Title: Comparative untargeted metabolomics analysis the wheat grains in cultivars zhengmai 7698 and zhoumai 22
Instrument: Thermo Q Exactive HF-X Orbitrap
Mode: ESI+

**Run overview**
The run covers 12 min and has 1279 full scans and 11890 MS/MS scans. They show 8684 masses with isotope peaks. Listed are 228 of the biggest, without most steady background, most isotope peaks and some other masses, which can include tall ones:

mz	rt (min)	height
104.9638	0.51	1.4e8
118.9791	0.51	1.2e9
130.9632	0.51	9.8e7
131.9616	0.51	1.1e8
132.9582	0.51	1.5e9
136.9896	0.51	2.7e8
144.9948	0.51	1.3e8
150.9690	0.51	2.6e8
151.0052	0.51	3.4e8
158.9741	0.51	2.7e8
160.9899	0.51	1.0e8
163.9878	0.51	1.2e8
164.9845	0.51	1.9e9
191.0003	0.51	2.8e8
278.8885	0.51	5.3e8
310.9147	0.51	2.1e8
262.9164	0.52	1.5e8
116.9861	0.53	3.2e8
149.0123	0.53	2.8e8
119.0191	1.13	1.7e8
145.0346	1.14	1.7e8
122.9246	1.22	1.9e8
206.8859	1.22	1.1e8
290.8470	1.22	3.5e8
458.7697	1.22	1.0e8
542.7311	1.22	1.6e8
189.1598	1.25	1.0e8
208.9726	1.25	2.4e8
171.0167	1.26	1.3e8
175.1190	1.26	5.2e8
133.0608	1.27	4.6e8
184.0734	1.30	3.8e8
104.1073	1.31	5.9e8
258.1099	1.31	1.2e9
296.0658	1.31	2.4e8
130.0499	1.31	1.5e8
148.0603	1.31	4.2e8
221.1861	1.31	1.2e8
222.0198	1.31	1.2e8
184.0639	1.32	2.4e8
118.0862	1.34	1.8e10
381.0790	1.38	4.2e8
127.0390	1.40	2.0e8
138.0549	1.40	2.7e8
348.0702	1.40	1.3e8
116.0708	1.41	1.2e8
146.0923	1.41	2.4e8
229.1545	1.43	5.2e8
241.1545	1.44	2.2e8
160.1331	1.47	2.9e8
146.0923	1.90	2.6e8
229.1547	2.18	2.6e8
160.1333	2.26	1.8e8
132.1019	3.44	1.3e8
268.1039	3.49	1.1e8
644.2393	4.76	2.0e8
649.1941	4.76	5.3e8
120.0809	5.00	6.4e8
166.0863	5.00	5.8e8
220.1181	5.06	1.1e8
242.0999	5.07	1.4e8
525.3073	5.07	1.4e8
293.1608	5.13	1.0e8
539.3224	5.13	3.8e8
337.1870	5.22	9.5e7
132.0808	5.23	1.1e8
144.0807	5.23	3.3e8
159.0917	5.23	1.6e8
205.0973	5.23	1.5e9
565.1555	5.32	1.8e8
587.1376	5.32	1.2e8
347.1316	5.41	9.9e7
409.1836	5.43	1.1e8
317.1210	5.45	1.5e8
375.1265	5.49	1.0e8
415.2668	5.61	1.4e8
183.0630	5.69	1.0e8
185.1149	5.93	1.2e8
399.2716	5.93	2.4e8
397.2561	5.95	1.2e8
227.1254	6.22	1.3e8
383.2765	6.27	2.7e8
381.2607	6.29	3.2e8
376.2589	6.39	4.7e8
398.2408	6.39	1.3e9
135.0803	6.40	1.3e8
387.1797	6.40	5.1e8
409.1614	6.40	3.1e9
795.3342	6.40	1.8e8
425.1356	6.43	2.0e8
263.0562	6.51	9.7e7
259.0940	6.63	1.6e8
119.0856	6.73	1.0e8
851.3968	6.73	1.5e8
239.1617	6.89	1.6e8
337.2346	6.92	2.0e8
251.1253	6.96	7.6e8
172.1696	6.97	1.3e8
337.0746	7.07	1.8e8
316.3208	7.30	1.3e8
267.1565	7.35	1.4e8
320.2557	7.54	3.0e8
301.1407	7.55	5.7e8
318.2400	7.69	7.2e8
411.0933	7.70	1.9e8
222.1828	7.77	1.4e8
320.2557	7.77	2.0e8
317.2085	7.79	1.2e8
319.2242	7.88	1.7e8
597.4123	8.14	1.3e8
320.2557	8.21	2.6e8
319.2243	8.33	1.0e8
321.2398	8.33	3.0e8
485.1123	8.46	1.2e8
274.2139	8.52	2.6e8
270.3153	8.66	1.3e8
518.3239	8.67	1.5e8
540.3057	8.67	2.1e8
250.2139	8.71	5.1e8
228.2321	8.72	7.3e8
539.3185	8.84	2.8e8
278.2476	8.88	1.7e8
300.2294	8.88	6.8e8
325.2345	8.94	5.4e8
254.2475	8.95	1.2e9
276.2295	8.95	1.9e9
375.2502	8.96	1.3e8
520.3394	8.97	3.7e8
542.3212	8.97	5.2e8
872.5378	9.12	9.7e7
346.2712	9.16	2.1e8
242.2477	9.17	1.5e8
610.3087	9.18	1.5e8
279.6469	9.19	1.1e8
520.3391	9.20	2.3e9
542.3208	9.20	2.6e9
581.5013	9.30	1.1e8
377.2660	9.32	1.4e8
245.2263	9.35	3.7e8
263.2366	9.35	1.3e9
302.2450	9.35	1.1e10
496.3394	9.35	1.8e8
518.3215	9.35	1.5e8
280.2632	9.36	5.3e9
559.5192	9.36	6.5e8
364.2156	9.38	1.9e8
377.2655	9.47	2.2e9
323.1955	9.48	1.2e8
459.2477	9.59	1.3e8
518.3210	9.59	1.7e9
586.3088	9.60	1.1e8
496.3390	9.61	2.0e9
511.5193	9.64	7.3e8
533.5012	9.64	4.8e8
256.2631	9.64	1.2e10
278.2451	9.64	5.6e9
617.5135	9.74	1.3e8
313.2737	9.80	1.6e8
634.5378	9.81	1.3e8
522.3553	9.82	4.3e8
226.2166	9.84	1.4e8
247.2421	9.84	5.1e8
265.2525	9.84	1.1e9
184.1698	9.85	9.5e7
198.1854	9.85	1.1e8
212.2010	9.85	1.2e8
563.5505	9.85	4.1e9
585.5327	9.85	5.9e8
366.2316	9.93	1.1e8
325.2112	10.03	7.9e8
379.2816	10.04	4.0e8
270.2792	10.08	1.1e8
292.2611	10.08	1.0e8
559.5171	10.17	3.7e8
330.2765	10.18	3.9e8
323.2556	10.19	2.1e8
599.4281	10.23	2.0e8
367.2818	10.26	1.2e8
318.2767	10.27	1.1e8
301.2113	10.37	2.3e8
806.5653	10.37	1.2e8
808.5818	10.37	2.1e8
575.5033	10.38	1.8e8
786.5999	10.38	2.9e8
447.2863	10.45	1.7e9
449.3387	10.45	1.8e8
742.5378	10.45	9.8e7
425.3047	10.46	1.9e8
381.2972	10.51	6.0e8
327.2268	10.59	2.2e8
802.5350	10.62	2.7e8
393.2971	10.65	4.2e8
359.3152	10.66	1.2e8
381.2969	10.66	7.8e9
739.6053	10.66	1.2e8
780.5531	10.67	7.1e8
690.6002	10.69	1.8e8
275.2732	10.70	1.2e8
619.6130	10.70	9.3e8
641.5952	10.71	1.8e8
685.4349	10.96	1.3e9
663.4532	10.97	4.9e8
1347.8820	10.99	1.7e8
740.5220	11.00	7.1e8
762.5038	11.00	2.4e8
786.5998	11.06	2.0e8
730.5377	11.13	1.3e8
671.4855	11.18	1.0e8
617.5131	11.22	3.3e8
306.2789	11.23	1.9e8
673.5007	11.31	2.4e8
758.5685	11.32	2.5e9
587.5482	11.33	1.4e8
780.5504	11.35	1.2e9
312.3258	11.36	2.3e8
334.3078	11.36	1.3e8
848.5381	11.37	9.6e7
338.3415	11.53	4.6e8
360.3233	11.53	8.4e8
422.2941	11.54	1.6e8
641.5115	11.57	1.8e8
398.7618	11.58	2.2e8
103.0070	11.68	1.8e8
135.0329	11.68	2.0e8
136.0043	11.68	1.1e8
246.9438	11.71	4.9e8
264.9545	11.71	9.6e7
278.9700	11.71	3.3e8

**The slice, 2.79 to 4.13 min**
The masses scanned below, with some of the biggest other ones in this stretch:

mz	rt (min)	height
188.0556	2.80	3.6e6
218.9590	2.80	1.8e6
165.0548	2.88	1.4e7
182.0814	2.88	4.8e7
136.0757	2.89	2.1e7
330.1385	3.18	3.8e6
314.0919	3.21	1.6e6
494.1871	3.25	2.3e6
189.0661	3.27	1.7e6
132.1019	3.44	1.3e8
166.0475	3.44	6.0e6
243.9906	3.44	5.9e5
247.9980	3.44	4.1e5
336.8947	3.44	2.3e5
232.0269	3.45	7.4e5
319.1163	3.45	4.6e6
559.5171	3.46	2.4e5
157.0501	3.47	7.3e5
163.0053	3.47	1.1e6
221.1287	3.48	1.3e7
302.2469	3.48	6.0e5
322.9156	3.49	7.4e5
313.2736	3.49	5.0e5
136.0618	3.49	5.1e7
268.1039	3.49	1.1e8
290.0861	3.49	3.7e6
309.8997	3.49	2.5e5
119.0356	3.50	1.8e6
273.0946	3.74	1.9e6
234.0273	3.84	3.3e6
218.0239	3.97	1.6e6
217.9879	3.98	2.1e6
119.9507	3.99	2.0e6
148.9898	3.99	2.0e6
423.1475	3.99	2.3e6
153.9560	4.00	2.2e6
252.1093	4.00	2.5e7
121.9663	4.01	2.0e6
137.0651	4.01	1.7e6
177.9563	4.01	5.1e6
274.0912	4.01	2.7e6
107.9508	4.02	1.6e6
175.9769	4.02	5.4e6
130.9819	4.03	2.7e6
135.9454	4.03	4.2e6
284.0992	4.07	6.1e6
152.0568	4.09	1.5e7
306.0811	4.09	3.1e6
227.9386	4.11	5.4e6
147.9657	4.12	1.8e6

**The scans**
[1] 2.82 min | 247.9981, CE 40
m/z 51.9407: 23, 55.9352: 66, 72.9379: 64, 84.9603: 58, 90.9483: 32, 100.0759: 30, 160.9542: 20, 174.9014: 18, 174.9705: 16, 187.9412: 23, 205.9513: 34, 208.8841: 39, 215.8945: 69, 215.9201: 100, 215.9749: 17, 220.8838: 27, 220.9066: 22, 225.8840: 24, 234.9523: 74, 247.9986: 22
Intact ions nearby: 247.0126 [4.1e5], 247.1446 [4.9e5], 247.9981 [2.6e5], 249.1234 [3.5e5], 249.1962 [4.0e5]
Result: Reads as inorganic or metal-containing ion. The spectrum may be mixed.

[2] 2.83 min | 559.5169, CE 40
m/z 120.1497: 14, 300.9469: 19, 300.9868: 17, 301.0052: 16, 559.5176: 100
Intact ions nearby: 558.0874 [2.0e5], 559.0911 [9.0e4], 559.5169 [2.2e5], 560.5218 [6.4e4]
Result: Ion formula probably C34H68N2NaO2+. This ion alone may not settle the call.

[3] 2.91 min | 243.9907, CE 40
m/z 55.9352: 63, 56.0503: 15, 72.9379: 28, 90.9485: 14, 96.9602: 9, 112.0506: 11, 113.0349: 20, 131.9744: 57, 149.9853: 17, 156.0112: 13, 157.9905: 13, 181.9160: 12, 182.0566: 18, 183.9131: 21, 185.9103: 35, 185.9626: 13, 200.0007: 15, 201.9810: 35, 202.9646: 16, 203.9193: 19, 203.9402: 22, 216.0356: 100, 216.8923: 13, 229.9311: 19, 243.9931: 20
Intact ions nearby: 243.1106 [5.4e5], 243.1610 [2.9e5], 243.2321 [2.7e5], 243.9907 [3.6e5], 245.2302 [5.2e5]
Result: Reads as inorganic or metal-containing ion. The spectrum may be mixed.

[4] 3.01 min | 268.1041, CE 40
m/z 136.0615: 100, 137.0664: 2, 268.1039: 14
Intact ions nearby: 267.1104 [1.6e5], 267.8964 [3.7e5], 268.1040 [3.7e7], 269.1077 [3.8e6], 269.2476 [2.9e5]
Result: [M+H]+ of C10H13N5O4, probably Adenosine, Nc1ncnc2c1ncn2C1OC(CO)C(O)C1O.
Peaks:
  136.0615: C5H6N5+ protonated adenine
  268.1039: C10H14N5O4+ (precursor)
Ranked candidates for C10H13N5O4 [M+H]+:
  75% Adenosine, Nc1ncnc2c1ncn2C1OC(CO)C(O)C1O
  25% not listed

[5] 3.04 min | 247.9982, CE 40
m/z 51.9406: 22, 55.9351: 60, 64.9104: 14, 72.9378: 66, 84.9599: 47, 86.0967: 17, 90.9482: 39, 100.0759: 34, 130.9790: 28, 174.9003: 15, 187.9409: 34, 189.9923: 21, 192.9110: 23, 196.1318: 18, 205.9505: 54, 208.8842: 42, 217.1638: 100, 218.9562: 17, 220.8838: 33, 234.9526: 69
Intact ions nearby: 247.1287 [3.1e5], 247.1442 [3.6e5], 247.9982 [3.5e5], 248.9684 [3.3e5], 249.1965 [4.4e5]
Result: Reads as inorganic or metal-containing ion. The spectrum may be mixed.

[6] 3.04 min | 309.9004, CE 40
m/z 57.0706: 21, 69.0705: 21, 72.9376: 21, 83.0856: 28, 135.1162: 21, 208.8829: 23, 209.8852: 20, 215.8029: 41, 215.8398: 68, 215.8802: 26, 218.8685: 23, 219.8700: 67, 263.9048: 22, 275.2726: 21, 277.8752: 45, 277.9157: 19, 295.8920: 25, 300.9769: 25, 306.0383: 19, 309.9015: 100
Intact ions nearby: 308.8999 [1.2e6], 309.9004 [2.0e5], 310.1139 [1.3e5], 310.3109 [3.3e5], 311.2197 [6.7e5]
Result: Reads as inorganic or metal-containing ion. The spectrum may be mixed.

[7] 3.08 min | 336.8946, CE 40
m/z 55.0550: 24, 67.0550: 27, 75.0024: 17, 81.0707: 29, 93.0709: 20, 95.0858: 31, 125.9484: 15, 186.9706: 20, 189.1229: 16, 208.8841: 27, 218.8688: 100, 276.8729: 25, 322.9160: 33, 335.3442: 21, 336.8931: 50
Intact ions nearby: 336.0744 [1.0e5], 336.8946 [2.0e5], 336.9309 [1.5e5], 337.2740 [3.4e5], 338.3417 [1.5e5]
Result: Reads as inorganic or metal-containing ion. A better scan would help confirm this. The spectrum may be mixed.

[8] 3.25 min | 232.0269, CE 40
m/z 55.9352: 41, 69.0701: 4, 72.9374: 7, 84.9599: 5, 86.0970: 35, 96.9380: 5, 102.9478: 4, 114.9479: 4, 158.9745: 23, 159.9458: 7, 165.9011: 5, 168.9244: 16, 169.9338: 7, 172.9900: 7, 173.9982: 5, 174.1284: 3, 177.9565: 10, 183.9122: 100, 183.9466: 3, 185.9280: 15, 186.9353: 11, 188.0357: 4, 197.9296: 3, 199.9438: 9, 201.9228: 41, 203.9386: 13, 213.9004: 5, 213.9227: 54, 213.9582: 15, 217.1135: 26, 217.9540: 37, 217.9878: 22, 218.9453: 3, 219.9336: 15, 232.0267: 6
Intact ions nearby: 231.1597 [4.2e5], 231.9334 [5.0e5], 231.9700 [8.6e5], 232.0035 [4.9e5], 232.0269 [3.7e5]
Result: Reads as inorganic or metal-containing ion. The spectrum may be mixed.

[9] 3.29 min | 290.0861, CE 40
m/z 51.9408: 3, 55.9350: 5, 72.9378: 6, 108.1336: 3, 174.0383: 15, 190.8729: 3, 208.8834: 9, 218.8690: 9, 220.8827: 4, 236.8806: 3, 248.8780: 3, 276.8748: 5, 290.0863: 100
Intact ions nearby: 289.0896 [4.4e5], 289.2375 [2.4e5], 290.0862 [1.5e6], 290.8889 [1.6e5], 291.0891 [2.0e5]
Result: This mass peaks at the same time as that of scan 4, and together they fit one molecule, C10H13N5O4, as [M+H]+ there and [M+Na]+ here. So this ion is probably C10H13N5NaO4+.

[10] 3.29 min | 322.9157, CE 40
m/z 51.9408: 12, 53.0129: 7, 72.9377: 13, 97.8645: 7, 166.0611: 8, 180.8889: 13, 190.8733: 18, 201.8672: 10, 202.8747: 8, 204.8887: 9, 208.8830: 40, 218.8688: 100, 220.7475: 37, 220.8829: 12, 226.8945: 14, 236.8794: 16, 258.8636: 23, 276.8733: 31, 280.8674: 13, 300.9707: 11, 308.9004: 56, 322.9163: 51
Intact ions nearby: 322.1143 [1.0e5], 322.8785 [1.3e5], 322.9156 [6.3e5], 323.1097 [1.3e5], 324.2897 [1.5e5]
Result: Reads as inorganic or metal-containing ion.

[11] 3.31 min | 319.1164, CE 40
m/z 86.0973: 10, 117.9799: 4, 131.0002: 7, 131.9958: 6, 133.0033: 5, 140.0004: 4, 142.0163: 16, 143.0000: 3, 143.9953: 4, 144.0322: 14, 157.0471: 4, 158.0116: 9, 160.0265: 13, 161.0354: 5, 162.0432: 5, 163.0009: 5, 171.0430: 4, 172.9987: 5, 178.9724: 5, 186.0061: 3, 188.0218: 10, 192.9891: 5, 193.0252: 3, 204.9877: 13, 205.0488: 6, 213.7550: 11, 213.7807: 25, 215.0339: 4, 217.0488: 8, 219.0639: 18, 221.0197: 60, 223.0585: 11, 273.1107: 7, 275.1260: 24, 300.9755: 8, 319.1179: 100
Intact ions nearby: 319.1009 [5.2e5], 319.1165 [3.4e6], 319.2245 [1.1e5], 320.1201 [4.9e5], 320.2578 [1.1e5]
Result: Neutral losses: CH2O2 to 273.1107. Fragments with one fitting formula: 86.0973 C5H12N+. Possible markers: 86.0973 (leucine or isoleucine immonium).

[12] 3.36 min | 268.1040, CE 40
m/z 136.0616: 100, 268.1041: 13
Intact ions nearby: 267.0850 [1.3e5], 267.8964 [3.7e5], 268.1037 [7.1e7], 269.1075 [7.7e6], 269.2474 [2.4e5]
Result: [M+H]+ of C10H13N5O4, probably Adenosine, Nc1ncnc2c1ncn2C1OC(CO)C(O)C1O.
Peaks:
  136.0616: C5H6N5+ protonated adenine
  268.1041: C10H14N5O4+ (precursor)
Ranked candidates for C10H13N5O4 [M+H]+:
  75% Adenosine, Nc1ncnc2c1ncn2C1OC(CO)C(O)C1O
  25% not listed

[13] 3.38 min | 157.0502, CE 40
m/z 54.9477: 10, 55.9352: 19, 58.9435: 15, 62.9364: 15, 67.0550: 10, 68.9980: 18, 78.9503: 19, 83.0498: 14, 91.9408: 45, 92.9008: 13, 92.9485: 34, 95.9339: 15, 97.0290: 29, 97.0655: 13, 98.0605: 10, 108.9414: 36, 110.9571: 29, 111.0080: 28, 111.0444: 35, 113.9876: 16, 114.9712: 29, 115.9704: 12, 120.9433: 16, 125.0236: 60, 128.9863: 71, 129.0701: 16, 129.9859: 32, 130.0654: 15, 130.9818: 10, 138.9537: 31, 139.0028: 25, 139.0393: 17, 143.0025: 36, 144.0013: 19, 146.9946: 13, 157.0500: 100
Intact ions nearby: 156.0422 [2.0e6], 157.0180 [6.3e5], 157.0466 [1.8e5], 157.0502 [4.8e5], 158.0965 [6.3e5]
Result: Neutral losses: CH4O to 125.0236, CH2O2 to 111.0444, C2H6O to 111.0080, C2H4O2 to 97.0290. Fragments with one fitting formula: 139.0393 C7H7O3+, 125.0236 C6H5O3+, 111.0444 C6H7O2+, 111.0080 C5H3O3+, 97.0655 C6H9O+, 97.0290 C5H5O2+, 83.0498 C5H7O+, 67.0550 C5H7+. The spectrum may be mixed.

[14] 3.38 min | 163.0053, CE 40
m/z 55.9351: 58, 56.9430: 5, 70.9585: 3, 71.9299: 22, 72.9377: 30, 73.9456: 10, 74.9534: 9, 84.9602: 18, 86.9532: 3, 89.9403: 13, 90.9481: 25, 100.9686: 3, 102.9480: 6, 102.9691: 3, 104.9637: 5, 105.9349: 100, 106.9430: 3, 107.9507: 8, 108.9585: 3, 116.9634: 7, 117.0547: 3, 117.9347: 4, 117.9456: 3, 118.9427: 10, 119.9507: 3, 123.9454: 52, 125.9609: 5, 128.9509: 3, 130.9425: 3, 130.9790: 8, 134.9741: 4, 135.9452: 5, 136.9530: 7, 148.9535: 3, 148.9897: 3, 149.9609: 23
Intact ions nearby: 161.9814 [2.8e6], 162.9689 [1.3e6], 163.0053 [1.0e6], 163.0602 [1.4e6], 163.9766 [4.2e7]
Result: Reads as inorganic or metal-containing ion. The spectrum may be mixed.

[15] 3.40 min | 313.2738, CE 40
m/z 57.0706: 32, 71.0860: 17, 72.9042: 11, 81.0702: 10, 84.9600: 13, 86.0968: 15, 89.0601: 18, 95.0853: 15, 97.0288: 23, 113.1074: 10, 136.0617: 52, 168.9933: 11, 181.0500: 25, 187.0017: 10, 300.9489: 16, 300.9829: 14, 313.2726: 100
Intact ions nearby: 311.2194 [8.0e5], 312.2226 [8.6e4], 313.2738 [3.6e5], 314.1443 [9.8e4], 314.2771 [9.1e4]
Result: Fragments with one fitting formula: 113.1074 C6H13N2+, 97.0288 C5H5O2+, 95.0853 C7H11+, 89.0601 C4H9O2+, 86.0968 C5H12N+, 81.0702 C6H9+, 71.0860 C5H11+, 57.0706 C4H9+. Possible markers: 89.0601 (polyethylene glycol unit), 86.0968 (leucine or isoleucine immonium).

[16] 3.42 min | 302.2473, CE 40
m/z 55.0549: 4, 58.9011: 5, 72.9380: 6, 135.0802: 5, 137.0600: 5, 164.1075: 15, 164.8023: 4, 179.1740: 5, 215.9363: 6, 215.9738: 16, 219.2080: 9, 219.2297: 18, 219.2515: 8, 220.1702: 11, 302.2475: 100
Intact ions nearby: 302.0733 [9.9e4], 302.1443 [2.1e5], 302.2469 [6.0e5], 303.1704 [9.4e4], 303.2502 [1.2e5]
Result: Ion formula probably C20H32NO+. A better scan would help confirm this.

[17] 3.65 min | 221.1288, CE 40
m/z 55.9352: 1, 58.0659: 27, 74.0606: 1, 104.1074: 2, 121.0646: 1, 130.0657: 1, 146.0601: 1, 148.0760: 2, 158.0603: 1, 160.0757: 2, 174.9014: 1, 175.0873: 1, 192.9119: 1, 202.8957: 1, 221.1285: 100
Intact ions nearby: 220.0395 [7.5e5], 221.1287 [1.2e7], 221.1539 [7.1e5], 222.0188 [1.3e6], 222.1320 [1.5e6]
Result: Ion C12H17N2O2+, likely [M+H]+ of C12H16N2O2; structure open.
Peaks:
  58.0659: C3H8N+
  148.0760: C9H10NO+ (C3H7NO lost)
  158.0603: C10H8NO+
  160.0757: C10H10NO+ (C2H7NO lost)
  175.0873: C10H11N2O+ (C2H6O lost)
  221.1285: C12H17N2O2+ (precursor)
Ranked candidates for C12H16N2O2 [M+H]+:
  46% O=c1cccc2n1CC1CC2CN(CO)C1
  3% C[N+]1([O-])CC2CC(C1)c1cccc(=O)n1C2
  51% not listed

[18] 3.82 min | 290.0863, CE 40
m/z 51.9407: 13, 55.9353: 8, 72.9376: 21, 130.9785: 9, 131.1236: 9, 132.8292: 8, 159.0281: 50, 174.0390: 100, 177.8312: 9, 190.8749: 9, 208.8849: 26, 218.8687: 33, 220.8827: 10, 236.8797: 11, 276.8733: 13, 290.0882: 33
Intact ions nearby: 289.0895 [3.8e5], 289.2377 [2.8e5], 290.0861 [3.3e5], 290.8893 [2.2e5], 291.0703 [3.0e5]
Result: This mass peaks at the same time as that of scan 4, and the two masses fit one molecule, C10H13N5O4, as [M+H]+ there and [M+Na]+ here. So this ion is probably C10H13N5NaO4+.
Peaks:
  159.0281: C5H4N4NaO+
  174.0390: C5H5N5NaO+
  290.0882: C10H13N5NaO4+ (precursor)
Ranked candidates for C10H13N5O4 [M+Na]+:
  24% Nn1cnc2c(ncn2C2CC(O)C(CO)O2)c1=O
  3% 2'-Deoxyguanosine, N=c1nc(O)c2ncn(C3CC(O)C(CO)O3)c2[nH]1
  73% not listed

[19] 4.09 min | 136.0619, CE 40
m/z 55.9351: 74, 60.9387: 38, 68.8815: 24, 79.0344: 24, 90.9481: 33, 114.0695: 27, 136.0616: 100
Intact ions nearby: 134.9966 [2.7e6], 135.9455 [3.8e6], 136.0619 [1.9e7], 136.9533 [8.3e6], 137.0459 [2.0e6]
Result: This mass peaks at the same time as that of scan 4, whose fragments include this mass, so it may be a piece broken off in the ion source. From this scan alone: Ion formula probably C5H6N5+. Possibly formed in the source. Some main peaks are unassigned, so the spectrum may be mixed.

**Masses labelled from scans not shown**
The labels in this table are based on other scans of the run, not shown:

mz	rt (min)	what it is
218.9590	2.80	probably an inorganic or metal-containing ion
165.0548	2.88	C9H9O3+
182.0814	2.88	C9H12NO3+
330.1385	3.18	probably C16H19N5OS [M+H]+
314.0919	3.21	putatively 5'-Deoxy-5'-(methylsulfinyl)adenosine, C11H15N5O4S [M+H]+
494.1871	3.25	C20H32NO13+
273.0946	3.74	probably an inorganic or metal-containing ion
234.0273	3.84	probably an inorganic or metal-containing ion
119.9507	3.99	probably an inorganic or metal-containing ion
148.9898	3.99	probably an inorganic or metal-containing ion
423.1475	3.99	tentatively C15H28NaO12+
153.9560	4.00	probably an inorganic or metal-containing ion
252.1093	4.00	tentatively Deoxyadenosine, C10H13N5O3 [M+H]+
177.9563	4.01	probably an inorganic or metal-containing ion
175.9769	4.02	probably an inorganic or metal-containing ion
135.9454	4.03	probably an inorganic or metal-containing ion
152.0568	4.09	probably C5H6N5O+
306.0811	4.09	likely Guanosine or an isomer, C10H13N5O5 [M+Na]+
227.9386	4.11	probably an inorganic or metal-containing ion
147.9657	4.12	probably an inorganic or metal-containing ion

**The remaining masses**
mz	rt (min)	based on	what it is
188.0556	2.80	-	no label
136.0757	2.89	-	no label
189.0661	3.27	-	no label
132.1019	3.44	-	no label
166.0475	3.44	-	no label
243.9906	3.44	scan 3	probably an inorganic or metal-containing ion
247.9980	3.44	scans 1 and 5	probably an inorganic or metal-containing ion
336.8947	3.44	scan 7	probably an inorganic or metal-containing ion
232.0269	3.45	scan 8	probably an inorganic or metal-containing ion
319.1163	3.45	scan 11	no label
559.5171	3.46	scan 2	tentatively C34H68N2NaO2+
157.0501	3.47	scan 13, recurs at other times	no label (perhaps background, or a peak's tail)
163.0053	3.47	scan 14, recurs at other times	probably an inorganic or metal-containing ion (perhaps background, or a peak's tail)
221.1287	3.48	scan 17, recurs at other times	probably C12H16N2O2 [M+H]+ (perhaps background, or a peak's tail)
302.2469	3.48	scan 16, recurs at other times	tentatively C20H32NO+ (perhaps background, or a peak's tail)
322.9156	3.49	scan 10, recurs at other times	probably an inorganic or metal-containing ion (perhaps background, or a peak's tail)
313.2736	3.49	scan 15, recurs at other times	no label (perhaps background, or a peak's tail)
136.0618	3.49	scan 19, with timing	C5H6N5+, probably an in-source fragment of the molecule that gives 268.1039 (likely Adenosine)
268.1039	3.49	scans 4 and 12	likely Adenosine, C10H13N5O4 [M+H]+
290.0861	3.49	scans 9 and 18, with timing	probably [M+Na]+ of the molecule that gives 268.1039 (likely Adenosine)
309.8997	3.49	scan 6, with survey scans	probably an isotope peak of 308.8999
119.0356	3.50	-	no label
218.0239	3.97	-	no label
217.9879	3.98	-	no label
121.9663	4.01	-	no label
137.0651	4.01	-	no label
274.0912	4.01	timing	probably [M+Na]+ of the molecule that gives 252.1093 (tentatively Deoxyadenosine)
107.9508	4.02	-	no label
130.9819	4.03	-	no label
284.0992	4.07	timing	probably [M+H]+ of the molecule that gives 306.0811 (likely Guanosine or an isomer)

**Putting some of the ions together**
- At 3.49 min, 3 masses probably come from one molecule, likely Adenosine (C10H13N5O4): 268.1039 [M+H]+, 290.0861 [M+Na]+ and 136.0618 fragment.
- At 4.00 min, 2 masses probably come from one molecule, tentatively Deoxyadenosine (C10H13N5O3): 252.1093 [M+H]+ and 274.0912 [M+Na]+.
- At 4.09 min, 2 masses probably come from one molecule, likely Guanosine or an isomer (C10H13N5O5): 306.0811 [M+Na]+ and 284.0992 [M+H]+.